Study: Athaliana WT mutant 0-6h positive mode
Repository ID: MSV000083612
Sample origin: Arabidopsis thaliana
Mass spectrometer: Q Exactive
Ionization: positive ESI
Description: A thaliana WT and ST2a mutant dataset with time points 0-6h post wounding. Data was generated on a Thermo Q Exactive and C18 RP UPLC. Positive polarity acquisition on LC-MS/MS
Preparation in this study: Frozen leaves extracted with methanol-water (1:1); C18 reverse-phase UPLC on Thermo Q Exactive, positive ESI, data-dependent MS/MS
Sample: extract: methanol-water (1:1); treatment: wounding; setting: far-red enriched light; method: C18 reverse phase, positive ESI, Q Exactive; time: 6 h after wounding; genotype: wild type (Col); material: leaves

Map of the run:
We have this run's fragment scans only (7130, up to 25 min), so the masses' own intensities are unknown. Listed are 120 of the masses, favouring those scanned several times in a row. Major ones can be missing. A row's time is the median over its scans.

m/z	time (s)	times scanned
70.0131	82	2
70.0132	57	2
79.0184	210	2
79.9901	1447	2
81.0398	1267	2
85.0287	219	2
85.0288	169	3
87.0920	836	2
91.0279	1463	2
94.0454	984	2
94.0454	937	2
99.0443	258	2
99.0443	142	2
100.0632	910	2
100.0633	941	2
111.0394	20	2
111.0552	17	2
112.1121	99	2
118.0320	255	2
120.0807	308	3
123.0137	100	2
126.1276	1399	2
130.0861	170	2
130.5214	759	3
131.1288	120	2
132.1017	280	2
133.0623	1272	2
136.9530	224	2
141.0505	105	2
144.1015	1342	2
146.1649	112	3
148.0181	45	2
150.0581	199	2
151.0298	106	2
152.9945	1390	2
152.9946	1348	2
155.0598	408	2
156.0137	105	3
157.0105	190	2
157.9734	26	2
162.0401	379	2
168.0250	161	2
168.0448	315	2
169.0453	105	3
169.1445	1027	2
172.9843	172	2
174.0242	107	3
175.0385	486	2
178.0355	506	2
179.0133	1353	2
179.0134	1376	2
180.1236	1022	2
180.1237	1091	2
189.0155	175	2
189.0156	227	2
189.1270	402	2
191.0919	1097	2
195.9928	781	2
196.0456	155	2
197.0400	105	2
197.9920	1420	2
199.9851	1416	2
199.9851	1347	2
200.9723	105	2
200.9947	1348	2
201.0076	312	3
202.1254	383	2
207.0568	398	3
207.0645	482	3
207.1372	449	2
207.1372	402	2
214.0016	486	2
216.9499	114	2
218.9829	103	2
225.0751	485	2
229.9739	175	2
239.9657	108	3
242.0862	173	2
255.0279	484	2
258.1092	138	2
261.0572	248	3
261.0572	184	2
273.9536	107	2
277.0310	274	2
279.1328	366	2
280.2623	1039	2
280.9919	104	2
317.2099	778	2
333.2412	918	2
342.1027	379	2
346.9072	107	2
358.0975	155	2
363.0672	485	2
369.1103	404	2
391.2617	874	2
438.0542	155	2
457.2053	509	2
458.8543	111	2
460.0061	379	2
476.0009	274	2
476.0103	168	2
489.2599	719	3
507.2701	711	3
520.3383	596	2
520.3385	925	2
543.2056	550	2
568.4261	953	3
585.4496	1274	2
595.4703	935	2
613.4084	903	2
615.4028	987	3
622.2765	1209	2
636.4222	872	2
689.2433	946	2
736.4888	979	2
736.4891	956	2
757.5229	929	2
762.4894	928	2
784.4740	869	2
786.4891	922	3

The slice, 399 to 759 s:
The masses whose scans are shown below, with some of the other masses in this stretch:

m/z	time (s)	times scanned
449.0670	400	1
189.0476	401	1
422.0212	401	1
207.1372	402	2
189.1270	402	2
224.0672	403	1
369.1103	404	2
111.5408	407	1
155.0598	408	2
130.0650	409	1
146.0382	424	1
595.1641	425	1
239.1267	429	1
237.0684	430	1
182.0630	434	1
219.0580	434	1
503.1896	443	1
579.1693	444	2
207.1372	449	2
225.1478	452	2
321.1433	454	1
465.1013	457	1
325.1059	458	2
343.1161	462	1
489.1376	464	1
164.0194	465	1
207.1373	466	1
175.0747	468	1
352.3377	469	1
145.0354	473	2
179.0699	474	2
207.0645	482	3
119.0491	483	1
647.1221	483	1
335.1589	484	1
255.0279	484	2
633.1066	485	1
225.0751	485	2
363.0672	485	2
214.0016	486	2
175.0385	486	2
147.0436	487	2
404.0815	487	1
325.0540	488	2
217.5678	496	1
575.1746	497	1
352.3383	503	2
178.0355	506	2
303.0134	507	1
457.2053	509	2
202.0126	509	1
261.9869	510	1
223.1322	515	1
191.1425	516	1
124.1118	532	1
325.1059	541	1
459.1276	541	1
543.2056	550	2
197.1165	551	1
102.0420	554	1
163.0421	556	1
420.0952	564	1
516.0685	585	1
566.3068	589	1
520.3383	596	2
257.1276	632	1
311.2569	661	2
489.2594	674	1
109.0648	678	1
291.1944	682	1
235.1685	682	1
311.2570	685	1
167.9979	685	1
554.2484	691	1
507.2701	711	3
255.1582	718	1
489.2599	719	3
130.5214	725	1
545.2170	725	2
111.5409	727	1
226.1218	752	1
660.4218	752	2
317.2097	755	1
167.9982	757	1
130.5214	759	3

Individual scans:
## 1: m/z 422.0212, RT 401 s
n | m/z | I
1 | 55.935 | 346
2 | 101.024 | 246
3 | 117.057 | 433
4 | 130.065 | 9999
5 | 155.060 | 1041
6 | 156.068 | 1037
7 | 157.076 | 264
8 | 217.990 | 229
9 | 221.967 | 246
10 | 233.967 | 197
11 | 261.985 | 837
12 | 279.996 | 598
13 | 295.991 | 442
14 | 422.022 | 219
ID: By mass alone: 130.065 C9H8N+. No formula scored well. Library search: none.

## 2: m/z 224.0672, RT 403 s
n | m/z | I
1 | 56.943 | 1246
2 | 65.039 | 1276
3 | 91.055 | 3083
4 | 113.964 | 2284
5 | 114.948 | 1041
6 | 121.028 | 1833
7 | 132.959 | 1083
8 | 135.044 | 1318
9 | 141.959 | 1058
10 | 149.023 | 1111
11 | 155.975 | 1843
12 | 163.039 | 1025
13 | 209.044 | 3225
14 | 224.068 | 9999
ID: By mass alone: 91.055 C7H7+, 65.039 C5H5+. No formula scored well. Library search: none.

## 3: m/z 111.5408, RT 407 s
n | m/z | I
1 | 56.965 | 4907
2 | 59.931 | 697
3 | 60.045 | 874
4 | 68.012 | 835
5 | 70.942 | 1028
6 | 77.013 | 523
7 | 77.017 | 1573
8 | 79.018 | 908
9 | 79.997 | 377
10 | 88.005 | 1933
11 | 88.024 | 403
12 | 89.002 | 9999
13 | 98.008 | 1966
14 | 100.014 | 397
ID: No formula scored well. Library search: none.

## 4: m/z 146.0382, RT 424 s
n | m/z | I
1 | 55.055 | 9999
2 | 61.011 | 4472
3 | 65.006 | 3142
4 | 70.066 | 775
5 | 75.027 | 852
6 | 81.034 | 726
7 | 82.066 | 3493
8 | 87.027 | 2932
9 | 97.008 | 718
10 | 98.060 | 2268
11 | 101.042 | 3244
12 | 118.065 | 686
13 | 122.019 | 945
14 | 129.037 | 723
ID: By mass alone: 98.060 C5H8NO+, 82.066 C5H8N+, 81.034 C5H5O+, 70.066 C4H8N+, 55.055 C4H7+. No formula scored well. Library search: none.

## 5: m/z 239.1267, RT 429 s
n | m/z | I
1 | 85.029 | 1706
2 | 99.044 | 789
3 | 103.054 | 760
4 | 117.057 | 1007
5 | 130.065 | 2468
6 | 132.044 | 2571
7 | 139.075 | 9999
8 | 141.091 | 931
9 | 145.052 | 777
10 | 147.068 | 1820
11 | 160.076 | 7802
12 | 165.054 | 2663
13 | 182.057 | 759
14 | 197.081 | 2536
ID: Likely formula C13H18O4 ([M+H]+, ion C13H19O4+). A better scan would help confirm this.
Assigned peaks: 85.029 = C4H5O2+ loss of C9H14O2 | 99.044 = C5H7O2+ loss of C8H12O2 | 103.054 = C8H7+ loss of C5H12O4 | 139.075 = C8H11O2+ loss of C5H8O2 | 141.091 = C8H13O2+ loss of C5H6O2 | 165.054 = C9H9O3+ loss of C4H10O | 197.081 = C10H13O4+ loss of C3H6

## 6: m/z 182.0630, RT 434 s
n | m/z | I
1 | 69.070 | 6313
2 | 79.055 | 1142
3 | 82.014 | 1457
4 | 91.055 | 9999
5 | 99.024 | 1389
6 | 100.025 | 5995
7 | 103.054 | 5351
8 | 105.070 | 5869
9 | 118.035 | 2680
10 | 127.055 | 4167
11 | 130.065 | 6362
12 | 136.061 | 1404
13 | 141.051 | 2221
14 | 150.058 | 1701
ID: Tentative composition C9H12NOS+. This spectrum alone may not be enough to confirm it.
Assigned peaks: 69.070 = C5H9+ loss of C4H3NOS | 79.055 = C6H7+ loss of C3H5NOS | 91.055 = C7H7+ loss of C2H5NOS | 103.054 = C8H7+ loss of CH5NOS | 105.070 = C8H9+ loss of CH3NOS | 130.065 = C9H8N+
Structure candidates for C9H11NOS [M+H]+, most likely first: N-hydroxy-3-phenylpropanethioamide, ONC(=S)CCc1ccccc1, p=0.35 | not listed, p=0.65

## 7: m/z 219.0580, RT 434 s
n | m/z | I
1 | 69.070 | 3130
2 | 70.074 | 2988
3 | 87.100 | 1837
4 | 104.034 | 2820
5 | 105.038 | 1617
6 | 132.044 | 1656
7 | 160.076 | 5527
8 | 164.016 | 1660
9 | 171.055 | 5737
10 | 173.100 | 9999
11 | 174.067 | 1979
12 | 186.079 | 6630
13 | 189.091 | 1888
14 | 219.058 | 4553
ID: Likely formula C11H10N2OS ([M+H]+, ion C11H11N2OS+).

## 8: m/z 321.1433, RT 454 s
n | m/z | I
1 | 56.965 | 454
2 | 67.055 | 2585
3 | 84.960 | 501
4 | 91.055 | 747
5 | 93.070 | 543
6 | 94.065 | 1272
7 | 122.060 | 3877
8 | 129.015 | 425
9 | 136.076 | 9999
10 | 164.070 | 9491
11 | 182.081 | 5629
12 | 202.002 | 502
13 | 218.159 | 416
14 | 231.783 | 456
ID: Composition C16H21N2O5+; not identified further.
Assigned peaks: 67.055 = C5H7+ | 91.055 = C7H7+ | 93.070 = C7H9+ | 94.065 = C6H8N+ | 122.060 = C7H8NO+ loss of C9H13NO4 | 136.076 = C8H10NO+ loss of C8H11NO4 | 164.070 = C9H10NO2+ loss of C7H11NO3 | 182.081 = C9H12NO3+ loss of C7H9NO2

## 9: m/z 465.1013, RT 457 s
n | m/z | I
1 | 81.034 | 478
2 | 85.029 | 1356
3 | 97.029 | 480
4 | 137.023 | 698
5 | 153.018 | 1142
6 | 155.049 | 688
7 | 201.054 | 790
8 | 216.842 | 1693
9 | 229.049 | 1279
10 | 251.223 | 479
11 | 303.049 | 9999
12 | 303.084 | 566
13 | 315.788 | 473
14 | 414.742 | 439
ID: C21H20O12, [M+H]+: Hyperoside or an isomer (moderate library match). O=c1c(OC2OC(CO)C(O)C(O)C2O)c(-c2ccc(O)c(O)c2)oc2cc(O)cc(O)c12 Alternative with the same formula: Isoquercitroside (O=c1c(OC2OC(C(O)CO)C(O)C2O)c(-c2ccc(O)c(O)c2)oc2cc(O)cc(O)c12).
Assigned peaks: 85.029 = C4H5O2+ | 97.029 = C5H5O2+ | 137.023 = C7H5O3+ | 153.018 = C7H5O4+ | 229.049 = C13H9O4+ | 303.049 = C15H11O7+ loss of C6H10O5

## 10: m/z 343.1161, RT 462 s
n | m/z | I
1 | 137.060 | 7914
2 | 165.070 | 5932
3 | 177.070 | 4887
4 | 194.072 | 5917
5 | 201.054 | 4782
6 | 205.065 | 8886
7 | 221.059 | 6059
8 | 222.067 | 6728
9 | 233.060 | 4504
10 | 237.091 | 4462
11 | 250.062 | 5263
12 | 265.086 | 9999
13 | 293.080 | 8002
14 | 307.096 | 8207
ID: Likely formula C19H18O6 ([M+H]+, ion C19H19O6+).
Assigned peaks: 137.060 = C8H9O2+ | 165.070 = C13H9+ loss of C6H10O6 | 177.070 = C14H9+ loss of C5H10O6 | 194.072 = C14H10O+• | 201.054 = C12H9O3+ loss of C7H10O3 | 205.065 = C15H9O+ loss of C4H10O5 | 221.059 = C15H9O2+ loss of C4H10O4 | 222.067 = C15H10O2+• | 233.060 = C16H9O2+ | 237.091 = C16H13O2+ loss of C3H6O4 | 250.062 = C16H10O3+• | 265.086 = C17H13O3+ loss of C2H6O3 | 293.080 = C18H13O4+ | 307.096 = C19H15O4+ loss of 2 H2O
Structure candidates for C19H18O6 [M+H]+, most likely first: Decarboxylated 8,5'-diferulic acid, COc1cc(C=Cc2cc(C=CC(=O)O)cc(OC)c2O)ccc1O, p=0.06 | COc1cc(C=Cc2cc(O)c(OC)cc2C=CC(=O)O)ccc1O, p=0.06 | not listed, p=0.88

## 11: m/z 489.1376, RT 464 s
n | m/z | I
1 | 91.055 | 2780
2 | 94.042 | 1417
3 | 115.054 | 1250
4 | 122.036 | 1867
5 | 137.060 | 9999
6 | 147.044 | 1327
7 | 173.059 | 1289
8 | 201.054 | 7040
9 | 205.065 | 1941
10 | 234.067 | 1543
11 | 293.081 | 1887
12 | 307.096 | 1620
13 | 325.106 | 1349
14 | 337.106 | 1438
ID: Likely formula C24H24O11 ([M+H]+, ion C24H25O11+).
Assigned peaks: 91.055 = C7H7+ | 94.042 = C6H6O+• | 115.054 = C9H7+ | 122.036 = C7H6O2+• | 137.060 = C8H9O2+ | 147.044 = C9H7O2+ | 173.059 = C11H9O2+ | 201.054 = C12H9O3+ | 205.065 = C15H9O+ | 293.081 = C18H13O4+ loss of C6H12O7 | 307.096 = C19H15O4+ loss of C5H10O7
Structure candidates for C24H24O11 [M+H]+, most likely first: COc1cc(C2Oc3c(OC)cc(C=CC(=O)OC(CC(=O)O)C(=O)O)cc3C2CO)ccc1O, p=0.55 | not listed, p=0.45

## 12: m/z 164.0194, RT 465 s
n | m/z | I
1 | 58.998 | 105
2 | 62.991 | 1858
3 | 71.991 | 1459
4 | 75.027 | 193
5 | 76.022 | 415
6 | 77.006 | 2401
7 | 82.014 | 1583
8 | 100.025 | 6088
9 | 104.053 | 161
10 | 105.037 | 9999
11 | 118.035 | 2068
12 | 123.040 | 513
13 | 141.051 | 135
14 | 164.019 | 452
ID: Likely formula C5H9NOS2 ([M+H]+, ion C5H10NOS2+).
Assigned peaks: 62.991 = CH3OS+ loss of C4H7NS | 71.991 = C2H2NS+ loss of C3H8OS | 76.022 = C2H6NS+ loss of C3H4OS | 77.006 = C2H5OS+ loss of C3H5NS | 105.037 = C4H9OS+ loss of CHNS | 164.019 = precursor
Structure candidates for C5H9NOS2 [M+H]+, most likely first: Iberin, C[S+]([O-])CCCN=C=S, p=0.61 | not listed, p=0.39

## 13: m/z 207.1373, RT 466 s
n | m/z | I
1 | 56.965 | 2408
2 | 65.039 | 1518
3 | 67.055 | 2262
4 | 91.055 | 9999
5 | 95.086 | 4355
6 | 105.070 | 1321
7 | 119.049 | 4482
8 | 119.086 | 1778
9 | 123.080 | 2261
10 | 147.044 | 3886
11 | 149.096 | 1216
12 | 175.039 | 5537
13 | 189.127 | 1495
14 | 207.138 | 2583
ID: Composition C13H19O2+; not identified further.
Assigned peaks: 65.039 = C5H5+ loss of C8H14O2 | 67.055 = C5H7+ loss of C8H12O2 | 91.055 = C7H7+ loss of C6H12O2 | 95.086 = C7H11+ loss of C6H8O2 | 105.070 = C8H9+ loss of C5H10O2 | 119.049 = C8H7O+ loss of C5H12O | 119.086 = C9H11+ loss of C4H8O2 | 123.080 = C8H11O+ loss of C5H8O | 149.096 = C10H13O+ loss of C3H6O | 189.127 = C13H17O+ loss of H2O | 207.138 = precursor

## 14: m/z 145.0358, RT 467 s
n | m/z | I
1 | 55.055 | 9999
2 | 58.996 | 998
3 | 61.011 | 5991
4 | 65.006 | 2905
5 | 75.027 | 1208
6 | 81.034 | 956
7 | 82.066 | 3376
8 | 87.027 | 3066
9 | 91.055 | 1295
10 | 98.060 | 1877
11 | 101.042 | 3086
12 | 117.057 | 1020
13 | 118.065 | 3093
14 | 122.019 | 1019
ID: By mass alone: 81.034 C5H5O+. No formula scored well. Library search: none.

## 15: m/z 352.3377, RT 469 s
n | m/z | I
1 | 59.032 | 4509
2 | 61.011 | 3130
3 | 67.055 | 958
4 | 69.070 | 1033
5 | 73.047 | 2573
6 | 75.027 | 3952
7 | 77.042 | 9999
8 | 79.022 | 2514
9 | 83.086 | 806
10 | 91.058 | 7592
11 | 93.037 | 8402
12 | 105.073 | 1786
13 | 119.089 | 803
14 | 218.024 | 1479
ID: By mass alone: 83.086 C6H11+, 69.070 C5H9+, 67.055 C5H7+. No formula scored well. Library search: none.

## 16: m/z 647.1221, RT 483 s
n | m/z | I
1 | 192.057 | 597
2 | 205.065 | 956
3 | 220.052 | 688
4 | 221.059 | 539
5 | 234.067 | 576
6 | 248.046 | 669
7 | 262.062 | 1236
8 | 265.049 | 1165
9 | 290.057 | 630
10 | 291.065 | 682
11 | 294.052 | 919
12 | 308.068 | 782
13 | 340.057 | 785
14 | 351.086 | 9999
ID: Best formula C29H26O17 as [M+H]+; not identified further.
Assigned peaks: 205.065 = C15H9O+ | 221.059 = C15H9O2+ | 262.062 = C17H10O3+• | 265.049 = C16H9O4+ | 291.065 = C18H11O4+ | 351.086 = C20H15O6+

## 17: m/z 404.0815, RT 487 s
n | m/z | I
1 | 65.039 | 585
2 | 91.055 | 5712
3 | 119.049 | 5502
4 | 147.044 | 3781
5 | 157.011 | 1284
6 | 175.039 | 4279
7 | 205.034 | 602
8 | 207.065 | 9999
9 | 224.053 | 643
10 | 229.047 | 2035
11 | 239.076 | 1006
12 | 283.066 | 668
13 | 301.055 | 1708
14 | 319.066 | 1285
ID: Precursor ion composition C15H18NO12+; no structure assigned.
Assigned peaks: 65.039 = C5H5+ | 91.055 = C7H7+ | 119.049 = C8H7O+ | 147.044 = C9H7O2+ | 175.039 = C10H7O3+ | 205.034 = C7H9O7+ loss of C8H9NO5 | 207.065 = C11H11O4+ loss of C4H7NO8 | 283.066 = C9H15O10+ loss of C6H3NO2 | 301.055 = C12H13O9+ loss of C3H5NO3 | 319.066 = C12H15O10+ loss of C3H3NO2

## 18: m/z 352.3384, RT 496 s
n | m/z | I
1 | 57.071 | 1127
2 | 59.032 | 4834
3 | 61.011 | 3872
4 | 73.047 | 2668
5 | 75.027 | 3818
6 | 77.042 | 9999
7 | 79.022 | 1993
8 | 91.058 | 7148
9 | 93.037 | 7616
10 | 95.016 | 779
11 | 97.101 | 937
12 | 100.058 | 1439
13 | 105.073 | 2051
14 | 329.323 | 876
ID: By mass alone: 97.101 C7H13+, 57.071 C4H9+. No formula scored well. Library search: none.

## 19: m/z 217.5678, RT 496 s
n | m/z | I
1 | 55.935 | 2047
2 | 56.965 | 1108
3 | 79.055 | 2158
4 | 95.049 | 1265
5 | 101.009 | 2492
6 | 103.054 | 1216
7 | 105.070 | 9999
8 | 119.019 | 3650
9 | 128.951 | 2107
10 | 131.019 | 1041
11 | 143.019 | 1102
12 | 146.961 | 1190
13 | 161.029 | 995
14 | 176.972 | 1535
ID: No formula scored well. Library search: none.

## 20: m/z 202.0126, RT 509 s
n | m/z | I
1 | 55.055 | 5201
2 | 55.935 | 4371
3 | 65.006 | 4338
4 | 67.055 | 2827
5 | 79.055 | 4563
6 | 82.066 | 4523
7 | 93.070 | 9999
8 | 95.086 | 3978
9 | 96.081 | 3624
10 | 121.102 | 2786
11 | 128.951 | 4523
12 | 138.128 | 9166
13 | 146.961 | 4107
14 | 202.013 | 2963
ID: No formula scored well. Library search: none.

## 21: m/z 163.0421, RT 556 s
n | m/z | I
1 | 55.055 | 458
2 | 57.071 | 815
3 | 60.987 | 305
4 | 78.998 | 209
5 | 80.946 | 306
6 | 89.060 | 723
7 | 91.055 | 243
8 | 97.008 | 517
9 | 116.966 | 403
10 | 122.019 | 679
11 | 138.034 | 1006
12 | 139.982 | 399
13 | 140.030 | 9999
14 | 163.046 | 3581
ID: By mass alone: 89.060 C4H9O2+, 57.071 C4H9+. No formula scored well. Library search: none.

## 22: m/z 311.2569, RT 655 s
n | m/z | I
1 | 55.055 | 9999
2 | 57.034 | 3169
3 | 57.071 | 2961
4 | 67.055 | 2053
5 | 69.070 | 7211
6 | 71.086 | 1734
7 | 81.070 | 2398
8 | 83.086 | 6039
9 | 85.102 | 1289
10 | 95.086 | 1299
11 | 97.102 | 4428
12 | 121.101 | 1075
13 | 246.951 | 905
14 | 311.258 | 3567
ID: Composition C19H35O3+; not identified further.
Assigned peaks: 55.055 = C4H7+ | 57.034 = C3H5O+ | 57.071 = C4H9+ | 67.055 = C5H7+ | 69.070 = C5H9+ | 71.086 = C5H11+ | 81.070 = C6H9+ | 83.086 = C6H11+ | 85.102 = C6H13+ | 95.086 = C7H11+ | 97.102 = C7H13+ | 121.101 = C9H13+ loss of C10H22O3 | 311.258 = precursor

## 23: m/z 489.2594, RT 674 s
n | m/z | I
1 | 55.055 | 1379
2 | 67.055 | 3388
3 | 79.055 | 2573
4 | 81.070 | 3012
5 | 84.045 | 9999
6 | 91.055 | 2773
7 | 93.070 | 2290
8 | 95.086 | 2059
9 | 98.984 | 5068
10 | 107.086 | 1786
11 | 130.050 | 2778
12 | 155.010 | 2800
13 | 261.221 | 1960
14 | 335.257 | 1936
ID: Tentative composition C24H42O8P+.
Assigned peaks: 55.055 = C4H7+ | 67.055 = C5H7+ | 79.055 = C6H7+ | 81.070 = C6H9+ | 91.055 = C7H7+ | 93.070 = C7H9+ | 95.086 = C7H11+ | 98.984 = H4O4P+ | 107.086 = C8H11+ | 155.010 = C3H8O5P+

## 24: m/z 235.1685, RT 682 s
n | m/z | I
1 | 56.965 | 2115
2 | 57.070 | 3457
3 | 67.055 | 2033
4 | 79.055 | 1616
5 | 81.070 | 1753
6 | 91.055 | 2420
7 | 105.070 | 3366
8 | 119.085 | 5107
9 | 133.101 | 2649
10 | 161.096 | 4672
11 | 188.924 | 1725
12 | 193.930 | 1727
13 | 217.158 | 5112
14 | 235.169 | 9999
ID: Composition C15H23O2+; not identified further.
Assigned peaks: 57.070 = C4H9+ loss of C11H14O2 | 67.055 = C5H7+ loss of C10H16O2 | 79.055 = C6H7+ loss of C9H16O2 | 81.070 = C6H9+ loss of C9H14O2 | 91.055 = C7H7+ loss of C8H16O2 | 105.070 = C8H9+ loss of C7H14O2 | 119.085 = C9H11+ loss of C6H12O2 | 133.101 = C10H13+ loss of C5H10O2 | 161.096 = C11H13O+ loss of C4H10O | 217.158 = C15H21O+ loss of H2O | 235.169 = precursor

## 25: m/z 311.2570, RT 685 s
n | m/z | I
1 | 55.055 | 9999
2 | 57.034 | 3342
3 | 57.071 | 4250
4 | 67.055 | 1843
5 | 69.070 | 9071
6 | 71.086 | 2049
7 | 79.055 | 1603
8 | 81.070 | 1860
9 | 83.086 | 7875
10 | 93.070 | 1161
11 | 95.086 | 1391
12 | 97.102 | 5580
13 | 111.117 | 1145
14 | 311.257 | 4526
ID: Composition C19H35O3+; not identified further. Likely class: Glycerolipids.
Assigned peaks: 55.055 = C4H7+ | 57.034 = C3H5O+ | 57.071 = C4H9+ | 67.055 = C5H7+ | 69.070 = C5H9+ | 71.086 = C5H11+ | 79.055 = C6H7+ | 81.070 = C6H9+ | 83.086 = C6H11+ | 93.070 = C7H9+ | 95.086 = C7H11+ | 97.102 = C7H13+ | 111.117 = C8H15+ | 311.257 = precursor

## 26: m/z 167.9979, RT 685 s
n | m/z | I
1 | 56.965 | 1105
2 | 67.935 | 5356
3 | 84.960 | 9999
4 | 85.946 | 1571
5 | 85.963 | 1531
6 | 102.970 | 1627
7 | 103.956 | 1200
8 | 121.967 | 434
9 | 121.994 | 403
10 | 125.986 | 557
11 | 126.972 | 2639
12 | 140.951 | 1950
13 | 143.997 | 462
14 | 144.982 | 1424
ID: Reads as inorganic or metal-containing ion.

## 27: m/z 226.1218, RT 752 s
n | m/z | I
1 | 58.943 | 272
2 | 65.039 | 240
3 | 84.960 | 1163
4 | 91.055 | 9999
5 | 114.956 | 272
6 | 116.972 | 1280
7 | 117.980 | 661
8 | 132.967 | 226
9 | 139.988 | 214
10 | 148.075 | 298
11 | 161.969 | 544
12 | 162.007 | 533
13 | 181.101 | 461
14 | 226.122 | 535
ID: Composition C15H16NO+; not identified further.
Assigned peaks: 91.055 = C7H7+ loss of C8H9NO | 181.101 = C14H13+ loss of CH3NO | 226.122 = precursor

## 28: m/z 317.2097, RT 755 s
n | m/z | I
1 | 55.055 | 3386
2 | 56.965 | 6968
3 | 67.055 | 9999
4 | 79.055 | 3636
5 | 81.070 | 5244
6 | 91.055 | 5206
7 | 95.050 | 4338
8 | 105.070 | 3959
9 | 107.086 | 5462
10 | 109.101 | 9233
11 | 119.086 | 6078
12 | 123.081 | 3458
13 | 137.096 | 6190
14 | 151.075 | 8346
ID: Composition C20H29O3+; not identified further. May be an in-source fragment.
Assigned peaks: 55.055 = C4H7+ | 67.055 = C5H7+ | 79.055 = C6H7+ | 81.070 = C6H9+ | 91.055 = C7H7+ | 95.050 = C6H7O+ | 105.070 = C8H9+ | 107.086 = C8H11+ | 109.101 = C8H13+ | 119.086 = C9H11+ loss of C11H18O3 | 123.081 = C8H11O+ loss of C12H18O2 | 137.096 = C9H13O+ loss of C11H16O2 | 151.075 = C9H11O2+ loss of C11H18O

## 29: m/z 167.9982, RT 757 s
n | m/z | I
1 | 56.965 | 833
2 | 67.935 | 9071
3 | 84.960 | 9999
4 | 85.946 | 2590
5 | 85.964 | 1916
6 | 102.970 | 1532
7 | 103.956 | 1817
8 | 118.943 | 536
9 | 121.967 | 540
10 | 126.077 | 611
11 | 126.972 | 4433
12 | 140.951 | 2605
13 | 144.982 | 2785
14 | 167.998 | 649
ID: Reads as inorganic or metal-containing ion.

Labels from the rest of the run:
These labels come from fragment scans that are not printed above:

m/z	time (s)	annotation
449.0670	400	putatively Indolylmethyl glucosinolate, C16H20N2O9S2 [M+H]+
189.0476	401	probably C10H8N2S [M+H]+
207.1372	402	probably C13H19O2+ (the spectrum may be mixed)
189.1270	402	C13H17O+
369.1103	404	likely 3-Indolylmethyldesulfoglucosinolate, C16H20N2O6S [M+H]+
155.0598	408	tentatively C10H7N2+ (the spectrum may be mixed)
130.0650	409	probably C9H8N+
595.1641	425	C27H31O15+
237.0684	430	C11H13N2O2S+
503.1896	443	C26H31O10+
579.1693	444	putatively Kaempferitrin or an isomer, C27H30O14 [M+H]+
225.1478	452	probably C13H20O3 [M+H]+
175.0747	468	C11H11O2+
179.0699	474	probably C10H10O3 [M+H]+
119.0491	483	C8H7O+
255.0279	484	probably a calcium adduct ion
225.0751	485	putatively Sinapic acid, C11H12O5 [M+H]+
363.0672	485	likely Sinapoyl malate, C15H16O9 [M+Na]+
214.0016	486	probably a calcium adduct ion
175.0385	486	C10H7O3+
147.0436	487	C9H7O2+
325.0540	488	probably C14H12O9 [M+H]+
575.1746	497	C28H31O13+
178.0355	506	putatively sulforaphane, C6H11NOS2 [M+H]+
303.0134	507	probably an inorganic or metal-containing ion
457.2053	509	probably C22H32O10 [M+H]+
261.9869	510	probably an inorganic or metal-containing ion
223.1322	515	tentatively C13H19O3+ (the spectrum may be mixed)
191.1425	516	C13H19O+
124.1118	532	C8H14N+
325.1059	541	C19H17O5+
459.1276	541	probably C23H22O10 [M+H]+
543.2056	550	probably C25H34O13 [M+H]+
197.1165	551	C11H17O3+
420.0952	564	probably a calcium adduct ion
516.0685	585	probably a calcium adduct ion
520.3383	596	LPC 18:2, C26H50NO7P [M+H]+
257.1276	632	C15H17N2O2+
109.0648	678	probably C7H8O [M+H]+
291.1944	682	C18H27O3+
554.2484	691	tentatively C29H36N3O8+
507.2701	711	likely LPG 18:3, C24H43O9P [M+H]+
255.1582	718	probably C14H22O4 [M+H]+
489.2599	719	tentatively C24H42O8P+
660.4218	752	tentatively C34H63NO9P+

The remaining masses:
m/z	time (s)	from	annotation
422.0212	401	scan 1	no label
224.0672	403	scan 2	no label
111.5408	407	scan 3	no label
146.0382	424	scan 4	no label
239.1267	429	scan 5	probably C13H18O4 [M+H]+
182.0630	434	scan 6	tentatively C9H12NOS+
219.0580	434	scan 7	probably C11H10N2OS [M+H]+
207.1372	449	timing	probably [M+H-H2O]+ of the molecule that gives 225.1478 (C13H20O3)
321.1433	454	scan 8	C16H21N2O5+
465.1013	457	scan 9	tentatively Hyperoside or an isomer, C21H20O12 [M+H]+
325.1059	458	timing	probably [M+H-H2O]+ of the molecule that gives 343.1161 (C19H18O6)
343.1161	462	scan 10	probably C19H18O6 [M+H]+
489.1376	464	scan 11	probably C24H24O11 [M+H]+
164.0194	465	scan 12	probably C5H9NOS2 [M+H]+
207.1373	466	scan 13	C13H19O2+
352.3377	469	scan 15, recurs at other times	no label (perhaps background, or a peak's tail)
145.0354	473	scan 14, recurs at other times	no label (perhaps background, or a peak's tail)
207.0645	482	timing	probably [M+H-H2O]+ of the molecule that gives 225.0751 (putatively Sinapic acid)
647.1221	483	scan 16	probably C29H26O17 [M+H]+
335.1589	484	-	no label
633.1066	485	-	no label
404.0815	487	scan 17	C15H18NO12+
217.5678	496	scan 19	no label
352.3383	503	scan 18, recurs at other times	no label (perhaps background, or a peak's tail)
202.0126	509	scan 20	no label
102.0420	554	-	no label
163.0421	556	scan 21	no label
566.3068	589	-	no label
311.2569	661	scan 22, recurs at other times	C19H35O3+ (perhaps background, or a peak's tail)
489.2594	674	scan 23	tentatively C24H42O8P+
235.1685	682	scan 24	C15H23O2+
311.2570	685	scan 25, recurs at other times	C19H35O3+ (perhaps background, or a peak's tail)
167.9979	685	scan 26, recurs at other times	probably an inorganic or metal-containing ion (perhaps background, or a peak's tail)
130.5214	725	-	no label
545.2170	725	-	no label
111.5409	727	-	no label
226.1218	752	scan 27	C15H16NO+
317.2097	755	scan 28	C20H29O3+
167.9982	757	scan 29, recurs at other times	probably an inorganic or metal-containing ion (perhaps background, or a peak's tail)
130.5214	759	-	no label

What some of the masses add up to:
- At 452 s, 2 masses probably come from one molecule, C13H20O3: 225.1478 [M+H]+ and 207.1372 [M+H-H2O]+.
- At 462 s, 2 masses probably come from one molecule, C19H18O6: 343.1161 [M+H]+ and 325.1059 [M+H-H2O]+.
- At 485 s, 2 masses probably come from one molecule, putatively Sinapic acid (C11H12O5): 225.0751 [M+H]+ and 207.0645 [M+H-H2O]+.